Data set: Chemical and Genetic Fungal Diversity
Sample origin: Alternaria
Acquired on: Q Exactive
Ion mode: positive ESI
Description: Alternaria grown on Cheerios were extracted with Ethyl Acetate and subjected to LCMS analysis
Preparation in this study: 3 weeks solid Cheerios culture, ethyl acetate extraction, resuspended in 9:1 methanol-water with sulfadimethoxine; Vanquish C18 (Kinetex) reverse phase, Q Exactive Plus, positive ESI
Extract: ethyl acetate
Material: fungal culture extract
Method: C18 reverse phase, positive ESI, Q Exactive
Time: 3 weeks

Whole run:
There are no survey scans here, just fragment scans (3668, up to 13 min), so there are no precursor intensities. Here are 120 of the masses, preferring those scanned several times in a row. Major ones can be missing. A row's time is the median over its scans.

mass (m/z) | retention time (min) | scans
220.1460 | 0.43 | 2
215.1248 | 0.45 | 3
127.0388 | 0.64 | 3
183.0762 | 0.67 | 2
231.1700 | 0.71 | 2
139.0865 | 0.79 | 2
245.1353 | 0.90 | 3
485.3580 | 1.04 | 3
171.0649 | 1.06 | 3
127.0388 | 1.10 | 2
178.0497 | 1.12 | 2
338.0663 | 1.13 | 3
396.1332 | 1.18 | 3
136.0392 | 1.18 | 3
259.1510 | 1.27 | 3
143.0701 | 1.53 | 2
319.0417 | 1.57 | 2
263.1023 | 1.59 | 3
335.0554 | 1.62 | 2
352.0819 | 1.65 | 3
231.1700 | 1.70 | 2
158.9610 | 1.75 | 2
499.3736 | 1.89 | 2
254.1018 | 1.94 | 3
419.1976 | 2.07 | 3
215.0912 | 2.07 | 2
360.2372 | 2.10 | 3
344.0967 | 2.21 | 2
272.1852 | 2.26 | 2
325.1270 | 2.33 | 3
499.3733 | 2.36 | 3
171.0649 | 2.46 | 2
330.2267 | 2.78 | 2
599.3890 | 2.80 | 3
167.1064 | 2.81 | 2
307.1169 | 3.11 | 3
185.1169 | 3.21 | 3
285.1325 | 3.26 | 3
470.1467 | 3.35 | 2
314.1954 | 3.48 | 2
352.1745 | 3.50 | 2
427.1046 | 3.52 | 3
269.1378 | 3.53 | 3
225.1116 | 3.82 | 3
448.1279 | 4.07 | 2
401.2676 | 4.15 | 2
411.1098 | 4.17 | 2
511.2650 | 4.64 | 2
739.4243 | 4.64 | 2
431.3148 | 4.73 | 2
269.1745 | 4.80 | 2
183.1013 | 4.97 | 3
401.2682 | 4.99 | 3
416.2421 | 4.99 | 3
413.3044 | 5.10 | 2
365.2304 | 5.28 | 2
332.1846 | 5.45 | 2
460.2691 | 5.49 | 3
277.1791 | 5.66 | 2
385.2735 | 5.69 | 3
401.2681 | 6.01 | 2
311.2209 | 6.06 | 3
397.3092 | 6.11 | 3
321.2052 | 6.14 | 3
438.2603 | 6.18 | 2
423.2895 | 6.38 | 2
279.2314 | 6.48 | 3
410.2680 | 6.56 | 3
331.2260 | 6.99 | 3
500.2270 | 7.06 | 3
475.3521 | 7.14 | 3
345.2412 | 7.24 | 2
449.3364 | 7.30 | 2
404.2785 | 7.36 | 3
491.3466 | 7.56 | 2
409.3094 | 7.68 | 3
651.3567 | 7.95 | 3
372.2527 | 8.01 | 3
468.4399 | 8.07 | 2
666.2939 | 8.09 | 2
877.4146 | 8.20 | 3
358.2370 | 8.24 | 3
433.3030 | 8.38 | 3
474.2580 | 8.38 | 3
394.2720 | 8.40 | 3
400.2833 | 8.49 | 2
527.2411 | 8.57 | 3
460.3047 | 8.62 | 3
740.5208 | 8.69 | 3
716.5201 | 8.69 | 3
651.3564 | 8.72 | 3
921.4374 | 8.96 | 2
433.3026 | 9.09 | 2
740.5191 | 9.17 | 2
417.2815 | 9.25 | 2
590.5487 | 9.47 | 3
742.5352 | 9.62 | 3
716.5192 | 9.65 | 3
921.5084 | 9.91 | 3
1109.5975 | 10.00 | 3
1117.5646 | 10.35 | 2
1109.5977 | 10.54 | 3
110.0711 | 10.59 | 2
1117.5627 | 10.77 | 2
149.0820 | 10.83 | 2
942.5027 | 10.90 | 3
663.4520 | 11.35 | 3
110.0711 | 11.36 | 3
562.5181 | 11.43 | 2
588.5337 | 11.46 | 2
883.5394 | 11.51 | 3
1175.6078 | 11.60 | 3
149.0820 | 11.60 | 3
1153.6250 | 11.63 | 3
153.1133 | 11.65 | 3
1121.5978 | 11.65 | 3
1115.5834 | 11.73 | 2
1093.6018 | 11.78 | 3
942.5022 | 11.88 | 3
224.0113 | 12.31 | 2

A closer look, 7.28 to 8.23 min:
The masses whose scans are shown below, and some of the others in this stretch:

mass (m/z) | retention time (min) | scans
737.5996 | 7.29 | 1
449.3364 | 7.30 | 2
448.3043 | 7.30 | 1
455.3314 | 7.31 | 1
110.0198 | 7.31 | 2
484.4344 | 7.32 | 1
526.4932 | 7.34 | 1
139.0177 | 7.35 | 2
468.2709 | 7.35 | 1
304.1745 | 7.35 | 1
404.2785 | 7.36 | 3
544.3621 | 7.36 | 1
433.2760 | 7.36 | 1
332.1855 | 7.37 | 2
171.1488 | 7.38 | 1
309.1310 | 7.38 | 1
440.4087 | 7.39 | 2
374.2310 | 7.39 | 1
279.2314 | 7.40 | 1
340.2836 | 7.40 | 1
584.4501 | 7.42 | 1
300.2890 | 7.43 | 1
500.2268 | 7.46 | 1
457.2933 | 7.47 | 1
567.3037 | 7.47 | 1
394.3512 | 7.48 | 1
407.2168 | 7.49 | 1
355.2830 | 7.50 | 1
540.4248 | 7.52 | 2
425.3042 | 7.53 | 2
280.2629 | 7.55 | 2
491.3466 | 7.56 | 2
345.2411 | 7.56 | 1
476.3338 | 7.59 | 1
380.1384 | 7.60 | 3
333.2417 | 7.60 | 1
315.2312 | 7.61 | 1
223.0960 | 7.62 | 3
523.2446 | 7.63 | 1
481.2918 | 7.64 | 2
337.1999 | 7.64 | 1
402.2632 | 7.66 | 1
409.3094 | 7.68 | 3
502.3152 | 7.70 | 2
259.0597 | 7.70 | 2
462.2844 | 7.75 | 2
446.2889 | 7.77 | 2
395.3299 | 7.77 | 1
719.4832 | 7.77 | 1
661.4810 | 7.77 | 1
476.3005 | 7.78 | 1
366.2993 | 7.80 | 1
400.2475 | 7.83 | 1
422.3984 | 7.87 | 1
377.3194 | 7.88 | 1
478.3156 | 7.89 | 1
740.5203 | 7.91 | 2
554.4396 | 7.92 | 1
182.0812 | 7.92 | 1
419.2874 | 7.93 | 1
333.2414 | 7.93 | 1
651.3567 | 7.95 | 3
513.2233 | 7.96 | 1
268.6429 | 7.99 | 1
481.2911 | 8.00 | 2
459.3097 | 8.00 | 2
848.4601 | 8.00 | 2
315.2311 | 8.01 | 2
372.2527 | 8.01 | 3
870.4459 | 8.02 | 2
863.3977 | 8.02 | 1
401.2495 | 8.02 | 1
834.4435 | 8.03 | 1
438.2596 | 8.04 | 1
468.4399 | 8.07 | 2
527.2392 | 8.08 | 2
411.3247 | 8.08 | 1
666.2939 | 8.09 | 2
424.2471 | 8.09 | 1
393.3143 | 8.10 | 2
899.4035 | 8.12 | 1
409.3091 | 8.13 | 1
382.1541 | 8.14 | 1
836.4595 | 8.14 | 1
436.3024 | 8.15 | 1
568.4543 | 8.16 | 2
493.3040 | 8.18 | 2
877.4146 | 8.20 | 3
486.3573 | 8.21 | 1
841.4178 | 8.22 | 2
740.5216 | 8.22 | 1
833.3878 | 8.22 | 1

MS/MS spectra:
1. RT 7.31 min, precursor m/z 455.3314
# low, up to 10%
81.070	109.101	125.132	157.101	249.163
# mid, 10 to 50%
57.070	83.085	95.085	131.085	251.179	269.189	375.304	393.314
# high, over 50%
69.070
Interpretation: Fragments with one fitting formula: 157.101 C12H13+, 131.085 C10H11+, 125.132 C9H17+, 109.101 C8H13+, 95.085 C7H11+, 83.085 C6H11+, 81.070 C6H9+, 69.070 C5H9+, 57.070 C4H9+. Tentative formulas, best first: C33H43O+ 0.33.

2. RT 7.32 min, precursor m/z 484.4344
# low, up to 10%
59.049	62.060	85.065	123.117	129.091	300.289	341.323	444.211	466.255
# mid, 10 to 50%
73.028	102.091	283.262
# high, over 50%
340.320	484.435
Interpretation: Ion formula probably C29H58NO4+. Estimated probability 0.88.
Peak assignments: 59.049: C3H7O+ | 62.060: C2H8NO+ | 73.028: C3H5O2+ | 85.065: C5H9O+ | 102.091: C5H12NO+ | 123.117: C9H15+ | 129.091: C7H13O2+ | 283.262: C18H35O2+ | 300.289: C18H38NO2+ | 340.320: C21H42NO2+ | 484.435: C29H58NO4+ precursor

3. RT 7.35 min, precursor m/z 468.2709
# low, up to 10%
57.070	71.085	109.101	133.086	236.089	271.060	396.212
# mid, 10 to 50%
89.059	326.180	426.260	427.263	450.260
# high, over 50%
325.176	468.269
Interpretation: Ion formula probably C26H39NNaO5+. Estimated probability 0.59.
Peak assignments: 57.070: C4H9+ | 71.085: C5H11+ | 109.101: C8H13+ | 236.089: C10H15NNaO4+ | 325.176: C19H26NaO3+ | 426.260: C24H37NNaO4+ (loss of C2H2O) | 450.260: C26H37NNaO4+ (loss of H2O) | 468.269: C26H39NNaO5+ precursor

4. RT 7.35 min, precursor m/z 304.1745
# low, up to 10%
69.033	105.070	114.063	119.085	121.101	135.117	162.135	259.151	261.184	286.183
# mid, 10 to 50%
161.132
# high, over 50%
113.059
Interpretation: Tentatively C=C(C)C(=O)OCCOCCOCCOC(=O)C(=C)C (C14H22O6, [M+NH4]+). Estimated probability 0.67.
Candidates for C14H22O6 [M+NH4]+, with the chance of each: C=C(C)C(=O)OCCOCCOCCOC(=O)C(=C)C: 67% | something else: 33%
Peak assignments: 113.059: C6H9O2+ | 161.132: C12H17+

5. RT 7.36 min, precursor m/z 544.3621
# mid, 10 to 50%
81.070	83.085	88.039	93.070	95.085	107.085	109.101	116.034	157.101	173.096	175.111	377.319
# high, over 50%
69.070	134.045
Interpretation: Ion formula probably C32H50NO6+. A better scan would help confirm this. Estimated probability 0.89.
Peak assignments: 69.070: C5H9+ | 81.070: C6H9+ | 83.085: C6H11+ | 88.039: C3H6NO2+ | 93.070: C7H9+ | 95.085: C7H11+ | 107.085: C8H11+ | 109.101: C8H13+ | 116.034: C4H6NO3+ | 134.045: C4H8NO4+ | 157.101: C12H13+ | 173.096: C12H13O+ | 175.111: C12H15O+ | 377.319: C28H41+

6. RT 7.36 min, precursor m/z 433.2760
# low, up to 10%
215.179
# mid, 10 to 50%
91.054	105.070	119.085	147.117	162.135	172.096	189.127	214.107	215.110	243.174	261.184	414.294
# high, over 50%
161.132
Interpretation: Fragments with one fitting formula: 172.096 C8H14NO3+, 161.132 C12H17+, 147.117 C11H15+, 119.085 C9H11+, 105.070 C8H9+, 91.054 C7H7+.

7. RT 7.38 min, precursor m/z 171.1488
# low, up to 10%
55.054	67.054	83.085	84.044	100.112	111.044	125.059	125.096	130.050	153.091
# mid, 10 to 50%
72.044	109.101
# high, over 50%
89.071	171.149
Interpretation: Tentatively 3-Cyclohexyl-1,1-dimethylurea, CN(C)C(=O)NC1CCCCC1 (C9H18N2O, [M+H]+). Estimated probability 0.60.
Candidates for C9H18N2O [M+H]+, with the chance of each: 3-Cyclohexyl-1,1-dimethylurea, CN(C)C(=O)NC1CCCCC1: 60% | something else: 40%
Peak assignments: 55.054: C4H7+ | 67.054: C5H7+ | 72.044: C3H6NO+ (loss of C6H13N) | 83.085: C6H11+ (loss of C3H8N2O) | 84.044: C4H6NO+ (loss of C5H13N) | 89.071: C3H9N2O+ (loss of C6H10) | 100.112: C6H14N+ (loss of C3H5NO) | 109.101: C8H13+ (loss of CH6N2O) | 125.096: C8H13O+ (loss of CH6N2) | 171.149: C9H19N2O+ precursor

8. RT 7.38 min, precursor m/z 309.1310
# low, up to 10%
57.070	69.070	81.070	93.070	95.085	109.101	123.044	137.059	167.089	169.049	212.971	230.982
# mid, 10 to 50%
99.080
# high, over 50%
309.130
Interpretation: Ion formula probably C14H22NaO6+. A better scan would help confirm this. Estimated probability 0.71.
Peak assignments: 57.070: C4H9+ | 69.070: C5H9+ | 81.070: C6H9+ | 93.070: C7H9+ | 95.085: C7H11+ | 99.080: C6H11O+ | 109.101: C8H13+ | 123.044: C7H7O2+ | 137.059: C8H9O2+ | 169.049: C8H9O4+ | 309.130: C14H22NaO6+ precursor

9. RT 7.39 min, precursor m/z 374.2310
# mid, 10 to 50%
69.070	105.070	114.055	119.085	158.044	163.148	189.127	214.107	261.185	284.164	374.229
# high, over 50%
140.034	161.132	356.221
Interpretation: Tentatively Equisetin, CC=CC1C=CC2CC(C)CCC2C1(C)C(O)=C1C(=O)C(CO)N(C)C1=O (C22H31NO4, [M+H]+). Estimated probability 0.50.
Candidates for C22H31NO4 [M+H]+, with the chance of each: Equisetin, CC=CC1C=CC2CC(C)CCC2C1(C)C(O)=C1C(=O)C(CO)N(C)C1=O: 50% | CCC1C(C)=CC2CC(C)C(=O)C(CC)C2C1C(O)=C1C(=O)NC(C)C1=O (in silico): 5% | something else: 45%
Peak assignments: 69.070: C5H9+ | 105.070: C8H9+ | 114.055: C5H8NO2+ | 119.085: C9H11+ | 140.034: C6H6NO3+ | 158.044: C6H8NO4+ | 161.132: C12H17+ | 163.148: C12H19+ | 189.127: C13H17O+ | 214.107: C10H16NO4+ | 261.185: C17H25O2+ | 284.164: C18H22NO2+ (loss of C4H10O2) | 356.221: C22H30NO3+ (loss of H2O) | 374.229: C22H32NO4+ precursor

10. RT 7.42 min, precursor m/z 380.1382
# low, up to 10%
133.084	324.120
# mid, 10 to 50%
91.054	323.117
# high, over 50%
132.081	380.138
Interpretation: Likely Benzomalvin B, CN1C(=O)c2ccccc2-n2c(nc3ccccc3c2=O)C1=Cc1ccccc1 (C24H17N3O2, [M+H]+). Estimated probability 0.73. Likely class: Pyrimidodiazepines.
Candidates for C24H17N3O2 [M+H]+, with the chance of each: Benzomalvin B, CN1C(=O)c2ccccc2-n2c(nc3ccccc3c2=O)C1=Cc1ccccc1: 73% | something else: 27%
Peak assignments: 91.054: C7H7+ benzyl/tropylium | 132.081: C9H10N+ | 323.117: C22H15N2O+ (loss of C2H3NO) | 380.138: C24H18N3O2+ precursor

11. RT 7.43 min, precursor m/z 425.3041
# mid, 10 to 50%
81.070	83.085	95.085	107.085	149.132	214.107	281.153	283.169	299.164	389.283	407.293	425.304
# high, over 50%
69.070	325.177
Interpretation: The ion is C28H41O3+. Estimated probability 1.00.
Peak assignments: 69.070: C5H9+ | 81.070: C6H9+ | 83.085: C6H11+ | 95.085: C7H11+ | 107.085: C8H11+ | 149.132: C11H17+ | 281.153: C19H21O2+ | 283.169: C19H23O2+ | 299.164: C19H23O3+ | 389.283: C28H37O+ (loss of 2 H2O) | 407.293: C28H39O2+ (loss of H2O) | 425.304: C28H41O3+ precursor

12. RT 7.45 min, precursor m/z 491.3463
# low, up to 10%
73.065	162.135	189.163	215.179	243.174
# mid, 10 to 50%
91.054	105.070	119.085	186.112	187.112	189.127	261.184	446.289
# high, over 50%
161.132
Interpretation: Mass differences fit C2H7N to 446.289. Tentative formulas, best first: C28H47N2O5+ 0.71. Assuming C28H47N2O5+: assigned product ions: 446.289 C26H40NO5+, 261.184 C17H25O2+, 243.174 C17H23O+, 215.179 C16H23+, 189.163 C14H21+, 189.127 C13H17O+, 187.112 C13H15O+, 186.112 C9H16NO3+, 161.132 C12H17+, 119.085 C9H11+, 105.070 C8H9+, 91.054 C7H7+, 73.065 C4H9O+.

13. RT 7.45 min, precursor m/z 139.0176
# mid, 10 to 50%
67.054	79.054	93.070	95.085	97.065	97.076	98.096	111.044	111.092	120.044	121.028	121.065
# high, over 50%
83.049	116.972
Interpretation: Not annotated.

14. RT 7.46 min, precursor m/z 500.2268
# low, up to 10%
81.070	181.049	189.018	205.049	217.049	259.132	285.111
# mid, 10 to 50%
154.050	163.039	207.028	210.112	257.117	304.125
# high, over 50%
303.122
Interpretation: C27H34NO8+; most likely C27H33NO8 as [M+H]+. No structure assigned. Estimated probability 0.75.
Peak assignments: 81.070: C6H9+ | 154.050: C7H8NO3+ | 163.039: C9H7O3+ | 181.049: C9H9O4+ | 205.049: C11H9O4+ | 207.028: C10H7O5+ | 210.112: C11H16NO3+ | 217.049: C12H9O4+ | 257.117: C16H17O3+ | 285.111: C17H17O4+ | 303.122: C17H19O5+

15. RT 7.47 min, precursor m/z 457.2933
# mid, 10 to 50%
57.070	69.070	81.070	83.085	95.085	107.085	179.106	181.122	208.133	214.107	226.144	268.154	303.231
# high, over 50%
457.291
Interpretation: Fragments with one fitting formula: 107.085 C8H11+, 95.085 C7H11+, 83.085 C6H11+, 81.070 C6H9+, 69.070 C5H9+, 57.070 C4H9+. Tentative formulas, best first: C22H42N4O4P+ 0.15.

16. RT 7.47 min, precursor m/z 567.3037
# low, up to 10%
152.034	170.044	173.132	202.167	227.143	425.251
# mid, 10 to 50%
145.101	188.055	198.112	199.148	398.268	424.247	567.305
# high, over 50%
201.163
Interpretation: Ion formula probably C32H43N2O7+. Estimated probability 0.58.
Peak assignments: 145.101: C11H13+ | 152.034: C7H6NO3+ | 170.044: C7H8NO4+ | 173.132: C13H17+ | 188.055: C7H10NO5+ | 198.112: C10H16NO3+ | 199.148: C15H19+ | 201.163: C15H21+ | 227.143: C16H19O+ | 398.268: C25H36NO3+ | 424.247: C26H34NO4+ | 567.305: C32H43N2O7+ precursor

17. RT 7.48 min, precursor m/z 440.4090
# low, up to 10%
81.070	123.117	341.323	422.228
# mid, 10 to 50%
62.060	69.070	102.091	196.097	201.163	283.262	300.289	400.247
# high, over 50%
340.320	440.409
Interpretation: Ion formula probably C27H54NO3+. Estimated probability 0.56.
Candidates for C27H53NO3 [M+H]+, with the chance of each: CCCCCCCCCCCCCCCC(=O)OCCN1C(C)(C)CC(O)CC1(C)C (in silico): 14% | something else: 86%
Peak assignments: 62.060: C2H8NO+ | 69.070: C5H9+ | 81.070: C6H9+ | 102.091: C5H12NO+ | 123.117: C9H15+ | 201.163: C15H21+ | 283.262: C18H35O2+ | 300.289: C18H38NO2+ | 340.320: C21H42NO2+ | 440.409: C27H54NO3+ precursor

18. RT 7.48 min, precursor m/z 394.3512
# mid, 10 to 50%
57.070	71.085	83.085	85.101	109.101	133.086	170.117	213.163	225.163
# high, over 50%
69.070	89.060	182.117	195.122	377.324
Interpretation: Ion formula probably C21H48NO5+. Estimated probability 0.63.
Peak assignments: 57.070: C4H9+ | 69.070: C5H9+ | 71.085: C5H11+ | 83.085: C6H11+ | 85.101: C6H13+ | 109.101: C8H13+ | 170.117: C9H16NO2+ | 195.122: C8H19O5+

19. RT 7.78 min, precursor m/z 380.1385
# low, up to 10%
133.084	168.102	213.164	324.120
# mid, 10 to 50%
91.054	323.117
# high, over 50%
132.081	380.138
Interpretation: The ion is C24H18N3O2+. Estimated probability 0.99.
Peak assignments: 91.054: C7H7+ | 132.081: C9H10N+ | 323.117: C22H15N2O+ (loss of C2H3NO) | 380.138: C24H18N3O2+ precursor

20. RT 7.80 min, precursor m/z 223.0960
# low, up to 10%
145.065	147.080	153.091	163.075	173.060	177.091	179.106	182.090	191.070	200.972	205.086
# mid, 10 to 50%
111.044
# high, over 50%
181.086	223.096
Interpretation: C12H15O4+; most likely C12H14O4 as [M+H]+. No structure assigned. Estimated probability 0.85.
Candidates for C12H14O4 [M+H]+, with the chance of each: Phomapyrone D, COc1cc(C(C)=CC(C)=O)oc(=O)c1C: 12% | COc1cc(=O)oc(C(C)=CC(C)=O)c1C (in silico): 4% | Chenopodolan F, COC1=C(C)OC2OC(C)=CC(C(C)=O)=C12: 3% | COc1cc(C=C(C)C(C)=O)oc(=O)c1C (in silico): 3% | something else: 78%
Peak assignments: 111.044: C6H7O2+ | 145.065: C10H9O+ (loss of C2H6O3) | 147.080: C10H11O+ (loss of C2H4O3) | 153.091: C9H13O2+ (loss of C3H2O2) | 173.060: C11H9O2+ | 177.091: C11H13O2+ (loss of CH2O2) | 179.106: C11H15O2+ (loss of CO2) | 181.086: C10H13O3+ (loss of C2H2O) | 191.070: C11H11O3+ (loss of CH4O) | 205.086: C12H13O3+ (loss of H2O) | 223.096: C12H15O4+ precursor

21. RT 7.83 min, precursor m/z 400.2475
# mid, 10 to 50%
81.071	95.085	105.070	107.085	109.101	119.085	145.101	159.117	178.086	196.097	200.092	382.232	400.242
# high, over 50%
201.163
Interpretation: Tentative: Altersetin (C24H33NO4, [M+H]+), CC=CC=CC1C=CC2CC(C)CCC2C1(C)C(O)=C1C(=O)C(C(C)O)N=C1O, or a close isomer. The spectrum does not separate it from CC=CC=CC1C=CC2CC(C)CCC2C1(C)C(=O)c1c(O)[nH]c(C(C)O)c1O. Belongs to Pyrrolines.
Peak assignments: 81.071: C6H9+ | 95.085: C7H11+ | 105.070: C8H9+ | 107.085: C8H11+ | 109.101: C8H13+ | 119.085: C9H11+ | 145.101: C11H13+ | 159.117: C12H15+ | 178.086: C10H12NO2+ | 196.097: C10H14NO3+ | 201.163: C15H21+

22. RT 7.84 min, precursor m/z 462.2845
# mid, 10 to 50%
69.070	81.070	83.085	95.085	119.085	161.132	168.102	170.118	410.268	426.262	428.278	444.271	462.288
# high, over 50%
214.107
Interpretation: The ion is C26H40NO6+. Estimated probability 1.00.
Peak assignments: 69.070: C5H9+ | 81.070: C6H9+ | 83.085: C6H11+ | 95.085: C7H11+ | 119.085: C9H11+ | 161.132: C12H17+ | 168.102: C9H14NO2+ | 170.118: C9H16NO2+ | 214.107: C10H16NO4+ | 426.262: C26H36NO4+ (loss of 2 H2O) | 462.288: C26H40NO6+ precursor

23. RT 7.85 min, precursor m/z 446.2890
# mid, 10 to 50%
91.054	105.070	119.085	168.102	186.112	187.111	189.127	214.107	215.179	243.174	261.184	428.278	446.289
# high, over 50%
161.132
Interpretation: The ion is C26H40NO5+. Estimated probability 0.99.
Peak assignments: 91.054: C7H7+ | 105.070: C8H9+ | 119.085: C9H11+ | 161.132: C12H17+ | 168.102: C9H14NO2+ | 186.112: C9H16NO3+ | 187.111: C13H15O+ | 189.127: C13H17O+ | 214.107: C10H16NO4+ | 215.179: C16H23+ | 243.174: C17H23O+ | 261.184: C17H25O2+ | 428.278: C26H38NO4+ (loss of H2O) | 446.289: C26H40NO5+ precursor

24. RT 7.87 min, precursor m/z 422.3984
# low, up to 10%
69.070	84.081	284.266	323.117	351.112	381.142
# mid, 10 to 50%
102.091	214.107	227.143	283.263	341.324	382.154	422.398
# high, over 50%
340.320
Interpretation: The ion is C27H52NO2+. Estimated probability 0.96.
Peak assignments: 84.081: C5H10N+ | 102.091: C5H12NO+ | 283.263: C18H35O2+ | 340.320: C21H42NO2+ (loss of C6H10) | 422.398: C27H52NO2+ precursor

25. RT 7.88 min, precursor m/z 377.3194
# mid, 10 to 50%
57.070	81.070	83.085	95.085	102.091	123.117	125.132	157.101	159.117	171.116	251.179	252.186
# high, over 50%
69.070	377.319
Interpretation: The ion is C28H41+. Estimated probability 0.99.
Peak assignments: 57.070: C4H9+ | 69.070: C5H9+ | 81.070: C6H9+ | 83.085: C6H11+ | 95.085: C7H11+ | 123.117: C9H15+ | 125.132: C9H17+ | 157.101: C12H13+ | 159.117: C12H15+ | 171.116: C13H15+ | 251.179: C19H23+ | 252.186: C19H24+• | 377.319: C28H41+ precursor

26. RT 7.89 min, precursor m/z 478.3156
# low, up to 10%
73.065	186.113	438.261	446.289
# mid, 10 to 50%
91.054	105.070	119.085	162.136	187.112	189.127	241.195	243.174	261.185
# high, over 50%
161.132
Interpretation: The ion is C27H44NO6+. Estimated probability 0.97.
Peak assignments: 73.065: C4H9O+ | 91.054: C7H7+ | 105.070: C8H9+ | 119.085: C9H11+ | 161.132: C12H17+ | 186.113: C9H16NO3+ | 187.112: C13H15O+ | 189.127: C13H17O+ | 241.195: C18H25+ | 243.174: C17H23O+ | 261.185: C17H25O2+ | 446.289: C26H40NO5+ (loss of CH4O)

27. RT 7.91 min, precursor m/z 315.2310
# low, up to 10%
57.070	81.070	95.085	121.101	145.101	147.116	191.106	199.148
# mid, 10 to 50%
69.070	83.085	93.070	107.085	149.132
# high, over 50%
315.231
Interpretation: The ion is C21H31O2+. Estimated probability 1.00.
Peak assignments: 57.070: C4H9+ | 69.070: C5H9+ | 81.070: C6H9+ | 83.085: C6H11+ | 93.070: C7H9+ | 95.085: C7H11+ | 107.085: C8H11+ | 121.101: C9H13+ | 145.101: C11H13+ | 147.116: C11H15+ | 149.132: C11H17+ | 191.106: C12H15O2+ | 199.148: C15H19+ | 315.231: C21H31O2+ precursor

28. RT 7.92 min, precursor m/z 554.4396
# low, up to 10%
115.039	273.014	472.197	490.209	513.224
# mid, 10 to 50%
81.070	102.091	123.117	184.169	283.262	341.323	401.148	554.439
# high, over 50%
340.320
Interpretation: The ion is C32H60NO6+. Estimated probability 0.96. Likely class: Fatty Acyls.
Peak assignments: 81.070: C6H9+ | 102.091: C5H12NO+ | 115.039: C5H7O3+ | 123.117: C9H15+ | 184.169: C11H22NO+ | 283.262: C18H35O2+ | 340.320: C21H42NO2+ | 554.439: C32H60NO6+ precursor

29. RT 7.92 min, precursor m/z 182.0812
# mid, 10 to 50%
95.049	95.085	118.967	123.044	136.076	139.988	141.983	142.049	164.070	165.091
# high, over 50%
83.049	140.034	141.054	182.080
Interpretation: The ion is C9H12NO3+. Estimated probability 0.93.
Peak assignments: 83.049: C5H7O+ (loss of C4H5NO2) | 95.049: C6H7O+ (loss of C3H5NO2) | 95.085: C7H11+ (loss of C2HNO3) | 123.044: C7H7O2+ (loss of C2H5NO) | 136.076: C8H10NO+ (loss of CH2O2) | 140.034: C6H6NO3+ (loss of C3H6) | 141.054: C7H9O3+ (loss of C2H3N) | 142.049: C6H8NO3+ (loss of C3H4) | 164.070: C9H10NO2+ (loss of H2O) | 182.080: C9H12NO3+ precursor

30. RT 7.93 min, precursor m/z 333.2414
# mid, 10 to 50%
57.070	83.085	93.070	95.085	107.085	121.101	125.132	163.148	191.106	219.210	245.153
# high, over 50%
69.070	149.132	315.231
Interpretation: The ion is C21H33O3+. Estimated probability 1.00.
Peak assignments: 57.070: C4H9+ | 69.070: C5H9+ | 83.085: C6H11+ | 93.070: C7H9+ | 95.085: C7H11+ | 107.085: C8H11+ | 121.101: C9H13+ | 125.132: C9H17+ | 149.132: C11H17+ | 163.148: C12H19+ | 191.106: C12H15O2+ | 219.210: C16H27+ | 245.153: C16H21O2+ (loss of C5H12O) | 315.231: C21H31O2+ (loss of H2O)

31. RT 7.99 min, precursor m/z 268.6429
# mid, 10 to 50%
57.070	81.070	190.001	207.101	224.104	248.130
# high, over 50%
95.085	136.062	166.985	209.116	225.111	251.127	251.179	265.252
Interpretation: Fragments with one fitting formula: 57.070 C4H9+.

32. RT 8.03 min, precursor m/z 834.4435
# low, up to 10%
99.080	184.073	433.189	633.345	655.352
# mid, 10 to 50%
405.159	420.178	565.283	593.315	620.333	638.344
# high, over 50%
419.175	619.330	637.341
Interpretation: Ion formula probably C40H68NO17+. A better scan would help confirm this. Estimated probability 0.51.
Peak assignments: 99.080: C6H11O+ | 405.159: C14H29O13+ | 419.175: C15H31O13+ | 433.189: C16H33O13+ | 565.283: C26H45O13+ | 593.315: C28H49O13+ | 619.330: C30H51O13+ | 633.345: C31H53O13+ | 637.341: C30H53O14+ | 655.352: C30H55O15+

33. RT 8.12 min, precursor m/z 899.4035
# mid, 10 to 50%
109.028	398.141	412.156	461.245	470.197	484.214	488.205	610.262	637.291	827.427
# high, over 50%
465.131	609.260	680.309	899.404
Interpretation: Ion formula probably C42H68KO18+. This ion alone may not settle the call. Estimated probability 0.70.
Peak assignments: 109.028: C6H5O2+ | 465.131: C24H26KO7+ | 609.260: C23H45O18+ | 637.291: C25H49O18+ | 899.404: C42H68KO18+ precursor

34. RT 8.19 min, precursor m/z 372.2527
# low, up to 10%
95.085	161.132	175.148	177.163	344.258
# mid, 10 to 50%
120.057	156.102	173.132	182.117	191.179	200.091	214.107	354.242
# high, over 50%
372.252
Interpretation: C23H34NO3+; most likely C23H33NO3 as [M+H]+. No structure assigned. A better scan would help confirm this. Estimated probability 0.85.
Peak assignments: 95.085: C7H11+ | 120.057: C8H8O+• | 156.102: C8H14NO2+ | 161.132: C12H17+ | 173.132: C13H17+ | 175.148: C13H19+ | 177.163: C13H21+ | 182.117: C10H16NO2+ | 191.179: C14H23+ | 344.258: C22H34NO2+ (loss of CO) | 354.242: C23H32NO2+ (loss of H2O) | 372.252: C23H34NO3+ precursor

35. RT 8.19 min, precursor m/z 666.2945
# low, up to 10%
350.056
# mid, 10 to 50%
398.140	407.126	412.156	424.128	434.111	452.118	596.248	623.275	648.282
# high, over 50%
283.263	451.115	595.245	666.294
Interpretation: No annotation.

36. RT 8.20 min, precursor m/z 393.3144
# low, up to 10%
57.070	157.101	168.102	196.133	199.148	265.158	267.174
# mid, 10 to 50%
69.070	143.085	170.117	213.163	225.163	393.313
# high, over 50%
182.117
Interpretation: The ion is C28H41O+. A better scan would help confirm this. Much of the strong signal is not assigned to this ion.

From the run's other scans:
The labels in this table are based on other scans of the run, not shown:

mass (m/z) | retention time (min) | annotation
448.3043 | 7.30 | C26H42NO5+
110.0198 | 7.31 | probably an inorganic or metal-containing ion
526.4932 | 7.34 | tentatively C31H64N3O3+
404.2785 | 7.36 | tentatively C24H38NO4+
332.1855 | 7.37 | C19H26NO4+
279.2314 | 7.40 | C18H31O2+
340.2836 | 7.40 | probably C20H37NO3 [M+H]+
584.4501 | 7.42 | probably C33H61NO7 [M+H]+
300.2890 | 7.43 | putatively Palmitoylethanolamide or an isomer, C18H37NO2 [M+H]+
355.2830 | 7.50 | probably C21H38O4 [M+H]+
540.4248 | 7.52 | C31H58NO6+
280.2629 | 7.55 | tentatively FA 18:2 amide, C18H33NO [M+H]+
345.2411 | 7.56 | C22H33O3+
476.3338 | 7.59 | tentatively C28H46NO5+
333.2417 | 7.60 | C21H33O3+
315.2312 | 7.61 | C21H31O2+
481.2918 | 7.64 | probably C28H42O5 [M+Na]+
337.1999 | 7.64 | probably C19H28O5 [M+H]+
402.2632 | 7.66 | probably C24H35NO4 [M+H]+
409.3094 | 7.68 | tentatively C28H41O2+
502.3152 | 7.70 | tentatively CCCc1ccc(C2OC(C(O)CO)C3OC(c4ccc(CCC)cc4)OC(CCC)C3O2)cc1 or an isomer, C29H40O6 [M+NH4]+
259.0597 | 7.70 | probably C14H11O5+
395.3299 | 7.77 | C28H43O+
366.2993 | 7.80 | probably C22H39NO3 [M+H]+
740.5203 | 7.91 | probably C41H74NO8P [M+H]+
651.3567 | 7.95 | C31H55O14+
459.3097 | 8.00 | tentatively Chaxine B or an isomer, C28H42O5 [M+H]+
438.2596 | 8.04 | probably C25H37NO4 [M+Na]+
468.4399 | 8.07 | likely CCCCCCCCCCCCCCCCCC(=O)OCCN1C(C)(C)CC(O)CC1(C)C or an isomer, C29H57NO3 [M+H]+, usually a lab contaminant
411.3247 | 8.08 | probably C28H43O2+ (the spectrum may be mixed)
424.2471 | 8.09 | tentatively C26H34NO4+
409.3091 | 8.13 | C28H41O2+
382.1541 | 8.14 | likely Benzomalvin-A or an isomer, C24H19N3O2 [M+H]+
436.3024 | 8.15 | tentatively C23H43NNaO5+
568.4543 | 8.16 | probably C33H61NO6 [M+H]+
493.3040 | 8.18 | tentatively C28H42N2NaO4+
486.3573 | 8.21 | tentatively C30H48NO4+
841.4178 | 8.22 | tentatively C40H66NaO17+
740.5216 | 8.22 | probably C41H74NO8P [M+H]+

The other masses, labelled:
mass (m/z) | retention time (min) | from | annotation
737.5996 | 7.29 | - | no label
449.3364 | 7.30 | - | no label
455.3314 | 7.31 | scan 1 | no label
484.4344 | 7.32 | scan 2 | tentatively C29H58NO4+
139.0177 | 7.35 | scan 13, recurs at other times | no label (perhaps background, or a peak's tail)
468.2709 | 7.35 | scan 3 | tentatively C26H39NNaO5+
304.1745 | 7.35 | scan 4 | tentatively C=C(C)C(=O)OCCOCCOCCOC(=O)C(=C)C, C14H22O6 [M+NH4]+, usually a lab contaminant
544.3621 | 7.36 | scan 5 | tentatively C32H50NO6+
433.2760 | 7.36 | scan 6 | no label
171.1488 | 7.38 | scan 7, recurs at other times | tentatively 3-Cyclohexyl-1,1-dimethylurea, C9H18N2O [M+H]+ (perhaps background, or a peak's tail)
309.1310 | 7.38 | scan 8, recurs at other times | tentatively C14H22NaO6+ (perhaps background, or a peak's tail)
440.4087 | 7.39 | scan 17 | tentatively C27H54NO3+
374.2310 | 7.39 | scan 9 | tentatively Equisetin, C22H31NO4 [M+H]+
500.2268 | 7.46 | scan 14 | probably C27H33NO8 [M+H]+
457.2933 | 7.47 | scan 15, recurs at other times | no label (perhaps background, or a peak's tail)
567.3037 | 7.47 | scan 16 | tentatively C32H43N2O7+
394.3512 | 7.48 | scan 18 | tentatively C21H48NO5+
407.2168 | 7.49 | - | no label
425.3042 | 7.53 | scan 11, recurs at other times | C28H41O3+ (perhaps background, or a peak's tail)
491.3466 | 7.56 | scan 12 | no label
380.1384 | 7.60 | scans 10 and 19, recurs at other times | likely Benzomalvin B, C24H17N3O2 [M+H]+ (perhaps background, or a peak's tail)
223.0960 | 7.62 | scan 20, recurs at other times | probably C12H14O4 [M+H]+ (perhaps background, or a peak's tail)
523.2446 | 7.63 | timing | probably [M+K]+ of the molecule that gives 502.3152 (C29H40O6)
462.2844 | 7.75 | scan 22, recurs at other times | C26H40NO6+ (perhaps background, or a peak's tail)
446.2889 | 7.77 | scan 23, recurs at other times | C26H40NO5+ (perhaps background, or a peak's tail)
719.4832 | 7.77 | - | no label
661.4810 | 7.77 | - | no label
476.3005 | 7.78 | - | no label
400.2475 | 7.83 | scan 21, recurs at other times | tentatively Altersetin or an isomer, C24H33NO4 [M+H]+ (perhaps background, or a peak's tail)
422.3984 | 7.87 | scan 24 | C27H52NO2+
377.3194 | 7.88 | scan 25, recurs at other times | C28H41+ (perhaps background, or a peak's tail)
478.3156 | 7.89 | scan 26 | C27H44NO6+
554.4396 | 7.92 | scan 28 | C32H60NO6+
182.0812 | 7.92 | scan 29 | C9H12NO3+
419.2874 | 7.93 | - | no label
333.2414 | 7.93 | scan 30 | C21H33O3+
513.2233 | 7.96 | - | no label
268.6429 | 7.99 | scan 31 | no label
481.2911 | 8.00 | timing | probably [M+Na]+ of the molecule that gives 459.3097 (tentatively Chaxine B or an isomer)
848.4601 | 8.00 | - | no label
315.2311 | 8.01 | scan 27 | C21H31O2+
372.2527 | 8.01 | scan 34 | probably C23H33NO3 [M+H]+
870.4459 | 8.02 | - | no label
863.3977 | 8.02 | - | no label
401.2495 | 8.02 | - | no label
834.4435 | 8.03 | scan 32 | tentatively C40H68NO17+
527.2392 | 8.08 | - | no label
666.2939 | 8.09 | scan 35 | no label
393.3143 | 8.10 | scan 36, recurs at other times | probably C28H41O+ (the spectrum may be mixed) (perhaps background, or a peak's tail)
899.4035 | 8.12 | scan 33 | tentatively C42H68KO18+
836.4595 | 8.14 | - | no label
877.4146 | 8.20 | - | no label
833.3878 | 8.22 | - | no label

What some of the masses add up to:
- At 7.70 min, 2 masses probably come from one molecule, tentatively CCCc1ccc(C2OC(C(O)CO)C3OC(c4ccc(CCC)cc4)OC(CCC)C3O2)cc1 or an isomer (C29H40O6): 502.3152 [M+NH4]+ and 523.2446 [M+K]+.
- At 8.00 min, 2 masses probably come from one molecule, tentatively Chaxine B or an isomer (C28H42O5): 459.3097 [M+H]+ and 481.2911 [M+Na]+.